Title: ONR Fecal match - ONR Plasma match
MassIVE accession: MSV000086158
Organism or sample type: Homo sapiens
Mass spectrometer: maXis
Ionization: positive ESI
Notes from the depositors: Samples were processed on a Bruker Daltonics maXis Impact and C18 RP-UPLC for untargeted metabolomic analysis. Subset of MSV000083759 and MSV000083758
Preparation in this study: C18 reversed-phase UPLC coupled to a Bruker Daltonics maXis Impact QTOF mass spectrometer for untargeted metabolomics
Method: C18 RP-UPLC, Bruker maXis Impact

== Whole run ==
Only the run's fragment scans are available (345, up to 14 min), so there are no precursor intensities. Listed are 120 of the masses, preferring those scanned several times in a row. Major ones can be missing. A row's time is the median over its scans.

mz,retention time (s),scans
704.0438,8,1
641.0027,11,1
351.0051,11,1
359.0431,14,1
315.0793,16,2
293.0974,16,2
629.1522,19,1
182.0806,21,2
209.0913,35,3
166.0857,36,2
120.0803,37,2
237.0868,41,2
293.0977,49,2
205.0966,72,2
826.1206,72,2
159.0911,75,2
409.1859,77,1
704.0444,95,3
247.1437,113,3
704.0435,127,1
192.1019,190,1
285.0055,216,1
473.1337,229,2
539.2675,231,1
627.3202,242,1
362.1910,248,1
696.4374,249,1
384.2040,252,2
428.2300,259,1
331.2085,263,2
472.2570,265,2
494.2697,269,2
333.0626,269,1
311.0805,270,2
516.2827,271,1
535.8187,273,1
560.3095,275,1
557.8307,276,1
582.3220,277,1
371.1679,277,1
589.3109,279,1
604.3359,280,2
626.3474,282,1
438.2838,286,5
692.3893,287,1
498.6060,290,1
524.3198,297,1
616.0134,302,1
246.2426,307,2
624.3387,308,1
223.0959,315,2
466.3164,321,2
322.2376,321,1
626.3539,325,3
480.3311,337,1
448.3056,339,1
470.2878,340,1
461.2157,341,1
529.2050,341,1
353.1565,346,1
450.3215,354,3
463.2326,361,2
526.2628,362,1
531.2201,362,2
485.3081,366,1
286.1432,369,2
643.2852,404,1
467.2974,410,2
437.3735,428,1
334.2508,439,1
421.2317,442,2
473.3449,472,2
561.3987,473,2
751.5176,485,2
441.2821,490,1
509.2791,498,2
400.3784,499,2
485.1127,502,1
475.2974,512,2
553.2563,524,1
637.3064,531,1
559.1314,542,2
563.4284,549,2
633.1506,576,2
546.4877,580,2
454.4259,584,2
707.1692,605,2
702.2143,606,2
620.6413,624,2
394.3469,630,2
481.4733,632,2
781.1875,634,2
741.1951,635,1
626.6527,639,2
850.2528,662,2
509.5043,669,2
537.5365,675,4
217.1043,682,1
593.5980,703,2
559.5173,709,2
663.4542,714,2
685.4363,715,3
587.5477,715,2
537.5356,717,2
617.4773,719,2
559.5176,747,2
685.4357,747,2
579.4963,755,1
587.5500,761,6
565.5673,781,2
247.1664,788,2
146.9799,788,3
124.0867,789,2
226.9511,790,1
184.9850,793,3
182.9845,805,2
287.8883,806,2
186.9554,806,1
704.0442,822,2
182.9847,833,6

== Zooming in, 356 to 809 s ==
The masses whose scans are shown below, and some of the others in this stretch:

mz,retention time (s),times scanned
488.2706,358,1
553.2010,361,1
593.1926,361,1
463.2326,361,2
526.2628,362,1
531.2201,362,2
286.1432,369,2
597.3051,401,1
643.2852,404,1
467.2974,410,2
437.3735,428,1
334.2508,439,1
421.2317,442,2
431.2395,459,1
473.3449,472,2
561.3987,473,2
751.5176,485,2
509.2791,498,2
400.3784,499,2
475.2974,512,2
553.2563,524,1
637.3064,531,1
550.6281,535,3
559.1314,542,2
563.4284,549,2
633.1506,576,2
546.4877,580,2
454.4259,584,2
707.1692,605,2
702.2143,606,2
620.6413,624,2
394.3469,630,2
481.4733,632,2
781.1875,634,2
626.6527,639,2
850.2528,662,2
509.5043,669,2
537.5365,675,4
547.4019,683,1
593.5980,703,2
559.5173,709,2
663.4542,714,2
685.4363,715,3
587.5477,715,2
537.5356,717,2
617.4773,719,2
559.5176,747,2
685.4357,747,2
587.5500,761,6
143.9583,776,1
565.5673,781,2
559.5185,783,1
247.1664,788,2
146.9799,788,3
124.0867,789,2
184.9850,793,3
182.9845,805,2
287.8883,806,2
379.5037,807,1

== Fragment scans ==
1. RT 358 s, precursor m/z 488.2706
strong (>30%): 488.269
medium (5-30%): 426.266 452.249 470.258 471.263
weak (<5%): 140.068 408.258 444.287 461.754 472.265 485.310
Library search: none. No formula scored well. Precursor loses H2O to 470.258, 2 H2O to 452.249.

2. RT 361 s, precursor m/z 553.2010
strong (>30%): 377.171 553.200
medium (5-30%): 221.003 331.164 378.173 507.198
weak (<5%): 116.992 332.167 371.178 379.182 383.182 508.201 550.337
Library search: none. Candidate ion formulas, none certain: C25H33N2O12+ 0.24. Precursor loses C6H8O6 to 377.171.

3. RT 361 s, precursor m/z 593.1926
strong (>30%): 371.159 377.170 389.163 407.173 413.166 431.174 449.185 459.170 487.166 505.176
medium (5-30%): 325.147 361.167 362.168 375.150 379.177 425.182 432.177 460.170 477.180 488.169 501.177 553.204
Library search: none. Candidate ion formulas, none certain: C34H29N2O8+ 0.26.

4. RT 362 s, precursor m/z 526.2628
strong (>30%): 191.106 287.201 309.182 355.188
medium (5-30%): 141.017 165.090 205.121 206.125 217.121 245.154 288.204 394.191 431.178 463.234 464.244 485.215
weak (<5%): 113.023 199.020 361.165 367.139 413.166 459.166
Ion C26H40NO10+, likely [M+NH4]+ of C26H36O10; structure open.

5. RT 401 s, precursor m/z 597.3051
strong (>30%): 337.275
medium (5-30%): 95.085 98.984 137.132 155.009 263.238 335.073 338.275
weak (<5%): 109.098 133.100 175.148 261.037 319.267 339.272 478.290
A weak lead: LPI 18:2, C27H49O12P, [M+H]+. (p = 0.66).
Annotated peaks: 95.085: C7H11+ | 98.984: H4O4P+ | 137.132: C10H17+ | 155.009: C3H8O5P+ | 175.148: C13H19+ | 263.238: C18H31O+ | 335.073: C9H20O11P+ | 337.275: C21H37O3+

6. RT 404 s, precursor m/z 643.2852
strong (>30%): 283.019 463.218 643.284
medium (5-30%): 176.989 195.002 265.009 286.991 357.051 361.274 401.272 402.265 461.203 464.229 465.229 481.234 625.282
A weak lead: LPI 20:4, C29H49O12P, [M+Na]+. (p = 0.56).
Annotated peaks: 195.002: C3H9NaO6P+ | 286.991: C8H9NaO8P+ | 361.274: C23H37O3+ | 464.229: C23H38NaO6P+• | 481.234: C25H38O7P+ | 643.284: precursor

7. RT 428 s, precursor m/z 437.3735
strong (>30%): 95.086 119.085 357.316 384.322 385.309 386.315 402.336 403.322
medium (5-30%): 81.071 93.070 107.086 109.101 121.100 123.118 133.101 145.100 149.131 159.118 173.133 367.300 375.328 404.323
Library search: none. Candidate ion formulas, none certain: C26H49N2O3+ 0.72. If right, neutral C26H48N2O3, [M+H]+. Under C26H49N2O3+: fragments: 402.336 C26H44NO2+, 357.316 C25H41O+, 173.133 C13H17+, 149.131 C11H17+, 133.101 C10H13+, 121.100 C9H13+, 119.085 C9H11+, 109.101 C8H13+, 107.086 C8H11+, 95.086 C7H11+, 93.070 C7H9+. Precursor loses H2O + NH3 to 402.336.

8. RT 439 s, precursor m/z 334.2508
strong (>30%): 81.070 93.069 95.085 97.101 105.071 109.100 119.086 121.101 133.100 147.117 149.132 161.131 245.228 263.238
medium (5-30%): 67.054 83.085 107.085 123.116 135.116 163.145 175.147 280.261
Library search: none. Candidate ion formulas, none certain: C24H32N+ 0.13. By mass alone: 161.131 C12H17+, 149.132 C11H17+, 147.117 C11H15+, 135.116 C10H15+, 133.100 C10H13+, 123.116 C9H15+, 121.101 C9H13+, 119.086 C9H11+, 109.100 C8H13+, 107.085 C8H11+, 97.101 C7H13+, 95.085 C7H11+, 93.069 C7H9+, 83.085 C6H11+, 81.070 C6H9+, 67.054 C5H7+.

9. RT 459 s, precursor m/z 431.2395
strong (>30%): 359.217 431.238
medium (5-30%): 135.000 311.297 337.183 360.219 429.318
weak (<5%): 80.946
Tentative composition C23H36NaO6+. (p = 0.72).
Annotated peaks: 359.217: C20H32NaO4+ (loss of C3H4O2) | 431.238: precursor

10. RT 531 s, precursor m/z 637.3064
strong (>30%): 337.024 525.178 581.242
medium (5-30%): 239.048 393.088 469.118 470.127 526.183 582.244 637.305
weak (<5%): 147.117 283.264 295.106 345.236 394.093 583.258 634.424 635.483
Tentative composition C33H51O8P2+. (p = 0.58).
Ranked candidates for C33H50O8P2 [M+H]+: CC(C)(C)c1ccc(OP2(=O)OCC3(CO2)COP(=O)(Oc2ccc(C(C)(C)C)cc2C(C)(C)C)OC3)c(C(C)(C)C)c1: 0.47 | something else: 0.53
Annotated peaks: 393.088: C15H23O8P2+ | 469.118: C21H27O8P2+ | 525.178: C25H35O8P2+ | 581.242: C29H43O8P2+ (loss of C4H8) | 583.258: C29H45O8P2+ (loss of C4H6) | 637.305: precursor

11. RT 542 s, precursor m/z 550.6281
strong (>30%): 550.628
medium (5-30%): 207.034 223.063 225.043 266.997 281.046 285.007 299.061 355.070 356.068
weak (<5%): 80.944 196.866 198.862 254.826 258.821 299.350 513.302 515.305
Reads as siloxane background ion. (p = 0.95)

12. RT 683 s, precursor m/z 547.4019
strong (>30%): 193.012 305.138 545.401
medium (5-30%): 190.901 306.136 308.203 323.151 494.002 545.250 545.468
Tentative composition C33H55O6+. A better scan would help confirm this. (p = 0.72).
Ranked candidates for C33H54O6 [M+H]+: Tris(2-ethylhexyl)trimellitate, CCCCC(CC)COC(=O)c1ccc(C(=O)OCC(CC)CCCC)c(C(=O)OCC(CC)CCCC)c1: 0.17 | trioctyl benzene-1,2,4-tricarboxylate, CCCCCCCCOC(=O)c1ccc(C(=O)OCCCCCCCC)c(C(=O)OCCCCCCCC)c1: 0.12 | tris(6-methylheptyl) benzene-1,2,4-tricarboxylate, CC(C)CCCCCOC(=O)c1ccc(C(=O)OCCCCCC(C)C)c(C(=O)OCCCCCC(C)C)c1: 0.03 | trioctan-2-yl benzene-1,2,4-tricarboxylate, CCCCCCC(C)OC(=O)c1ccc(C(=O)OC(C)CCCCCC)c(C(=O)OC(C)CCCCCC)c1: 0.03 | something else: 0.65
Annotated peaks: 193.012: C9H5O5+ | 305.138: C17H21O5+

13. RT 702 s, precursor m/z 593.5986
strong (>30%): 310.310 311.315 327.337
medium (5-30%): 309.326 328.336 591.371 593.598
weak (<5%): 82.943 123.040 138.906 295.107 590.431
[M+H]+ of C38H76N2O2; probably CCCCCCCCCCCCCCCCCC(=O)NCCNC(=O)CCCCCCCCCCCCCCCCC or a near isomer. (p = 0.75). Likely class: Fatty Acyls.
Annotated peaks: 309.326: C20H41N2+ | 310.310: C20H40NO+ | 327.337: C20H43N2O+ | 593.598: precursor

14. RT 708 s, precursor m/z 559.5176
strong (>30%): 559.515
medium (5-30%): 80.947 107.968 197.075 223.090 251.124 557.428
The ion is C34H68N2NaO2+. This ion alone may not settle the call.

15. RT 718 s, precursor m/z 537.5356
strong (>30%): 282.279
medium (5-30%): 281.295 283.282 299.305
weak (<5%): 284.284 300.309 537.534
Tentatively N-[2-(hexadecanoylamino)ethyl]hexadecanamide, CCCCCCCCCCCCCCCC(=O)NCCNC(=O)CCCCCCCCCCCCCCC or a related isomer (C34H68N2O2, [M+H]+). (p = 0.55).
Annotated peaks: 281.295: C18H37N2+ | 282.279: C18H36NO+ | 299.305: C18H39N2O+ | 537.534: precursor

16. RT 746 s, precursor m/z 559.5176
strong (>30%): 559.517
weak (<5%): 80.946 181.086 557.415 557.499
The ion is C34H68N2NaO2+. This ion alone may not settle the call.

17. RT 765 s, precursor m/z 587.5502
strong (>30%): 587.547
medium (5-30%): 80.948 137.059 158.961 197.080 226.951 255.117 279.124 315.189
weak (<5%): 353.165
Reads as inorganic or metal-containing ion. A better scan would help confirm this. (p = 0.78)

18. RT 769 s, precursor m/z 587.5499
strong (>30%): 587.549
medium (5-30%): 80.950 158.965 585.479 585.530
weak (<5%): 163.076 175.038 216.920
Reads as inorganic or metal-containing ion. A better scan would help confirm this. (p = 0.78)

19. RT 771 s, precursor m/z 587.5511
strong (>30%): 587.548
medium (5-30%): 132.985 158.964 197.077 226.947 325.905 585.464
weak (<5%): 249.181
Reads as inorganic or metal-containing ion. A better scan would help confirm this. (p = 0.78)

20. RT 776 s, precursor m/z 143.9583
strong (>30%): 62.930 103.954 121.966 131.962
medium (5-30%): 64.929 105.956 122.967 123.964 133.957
Reads as inorganic or metal-containing ion. (p = 0.80)

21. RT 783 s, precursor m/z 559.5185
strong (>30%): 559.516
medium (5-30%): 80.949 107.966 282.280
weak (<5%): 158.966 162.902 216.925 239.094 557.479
Reads as inorganic or metal-containing ion. (p = 0.65)

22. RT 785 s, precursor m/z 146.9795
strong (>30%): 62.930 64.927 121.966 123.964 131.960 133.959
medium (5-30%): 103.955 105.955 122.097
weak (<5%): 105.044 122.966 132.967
Reads as inorganic or metal-containing ion. (p = 0.80)

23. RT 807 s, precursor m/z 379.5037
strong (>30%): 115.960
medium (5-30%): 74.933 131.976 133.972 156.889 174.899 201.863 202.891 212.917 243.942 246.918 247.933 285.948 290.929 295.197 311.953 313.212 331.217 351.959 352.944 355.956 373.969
Reads as inorganic or metal-containing ion. (p = 0.65)

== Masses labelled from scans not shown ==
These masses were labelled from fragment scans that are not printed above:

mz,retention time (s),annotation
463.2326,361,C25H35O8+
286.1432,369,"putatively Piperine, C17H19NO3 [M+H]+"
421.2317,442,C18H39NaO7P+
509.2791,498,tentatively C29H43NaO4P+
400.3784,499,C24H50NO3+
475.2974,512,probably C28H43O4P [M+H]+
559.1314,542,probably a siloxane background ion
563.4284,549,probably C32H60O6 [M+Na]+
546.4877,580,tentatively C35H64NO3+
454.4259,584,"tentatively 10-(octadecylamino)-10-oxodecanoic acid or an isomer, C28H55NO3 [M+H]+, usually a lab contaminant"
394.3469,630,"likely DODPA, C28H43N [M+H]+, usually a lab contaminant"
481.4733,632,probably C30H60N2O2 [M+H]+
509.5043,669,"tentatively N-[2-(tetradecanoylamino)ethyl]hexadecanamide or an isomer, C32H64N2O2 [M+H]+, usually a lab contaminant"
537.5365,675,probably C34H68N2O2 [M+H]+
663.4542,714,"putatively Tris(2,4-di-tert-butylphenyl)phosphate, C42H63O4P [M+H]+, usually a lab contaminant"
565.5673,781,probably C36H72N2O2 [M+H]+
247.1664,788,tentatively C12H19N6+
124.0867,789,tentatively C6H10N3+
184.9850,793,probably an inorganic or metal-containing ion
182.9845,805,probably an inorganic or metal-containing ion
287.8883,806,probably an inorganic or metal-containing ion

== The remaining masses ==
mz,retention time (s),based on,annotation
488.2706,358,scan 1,unassigned
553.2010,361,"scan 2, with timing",probably [M+2Na-H]+ of the molecule that gives 526.2628 (C26H36O10)
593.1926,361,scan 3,unassigned
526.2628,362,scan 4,probably C26H36O10 [M+NH4]+
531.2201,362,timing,probably [M+Na]+ of the molecule that gives 526.2628 (C26H36O10)
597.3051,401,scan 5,"tentatively LPI 18:2, C27H49O12P [M+H]+"
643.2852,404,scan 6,"tentatively LPI 20:4, C29H49O12P [M+Na]+"
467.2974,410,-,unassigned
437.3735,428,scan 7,unassigned
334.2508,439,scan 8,unassigned
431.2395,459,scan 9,tentatively C23H36NaO6+
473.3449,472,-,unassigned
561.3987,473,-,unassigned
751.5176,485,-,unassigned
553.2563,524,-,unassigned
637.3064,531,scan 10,tentatively C33H51O8P2+
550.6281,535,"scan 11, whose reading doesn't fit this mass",unassigned
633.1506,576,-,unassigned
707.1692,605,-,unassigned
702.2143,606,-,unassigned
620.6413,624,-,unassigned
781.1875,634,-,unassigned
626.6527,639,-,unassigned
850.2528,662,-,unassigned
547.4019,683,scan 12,tentatively C33H55O6+
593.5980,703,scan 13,"likely CCCCCCCCCCCCCCCCCC(=O)NCCNC(=O)CCCCCCCCCCCCCCCCC or an isomer, C38H76N2O2 [M+H]+, usually a lab contaminant"
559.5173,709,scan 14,probably C34H68N2NaO2+
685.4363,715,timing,"probably [M+Na]+ of the molecule that gives 663.4542 (putatively Tris(2,4-di-tert-butylphenyl)phosphate), usually a lab contaminant"
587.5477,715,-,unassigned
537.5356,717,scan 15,"tentatively N-[2-(hexadecanoylamino)ethyl]hexadecanamide or an isomer, C34H68N2O2 [M+H]+, usually a lab contaminant"
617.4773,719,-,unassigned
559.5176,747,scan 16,probably C34H68N2NaO2+
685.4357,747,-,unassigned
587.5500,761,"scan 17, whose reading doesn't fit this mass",unassigned
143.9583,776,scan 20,probably an inorganic or metal-containing ion
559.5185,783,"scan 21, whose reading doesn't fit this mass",unassigned
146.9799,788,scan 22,probably an inorganic or metal-containing ion
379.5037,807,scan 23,probably an inorganic or metal-containing ion

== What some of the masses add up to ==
- At 362 s, 3 masses probably come from one molecule, C26H36O10: 526.2628 [M+NH4]+, 531.2201 [M+Na]+ and 553.2010 [M+2Na-H]+.
- At 714 s, 2 masses probably come from one molecule, putatively Tris(2,4-di-tert-butylphenyl)phosphate (C42H63O4P), usually a lab contaminant: 663.4542 [M+H]+ and 685.4363 [M+Na]+.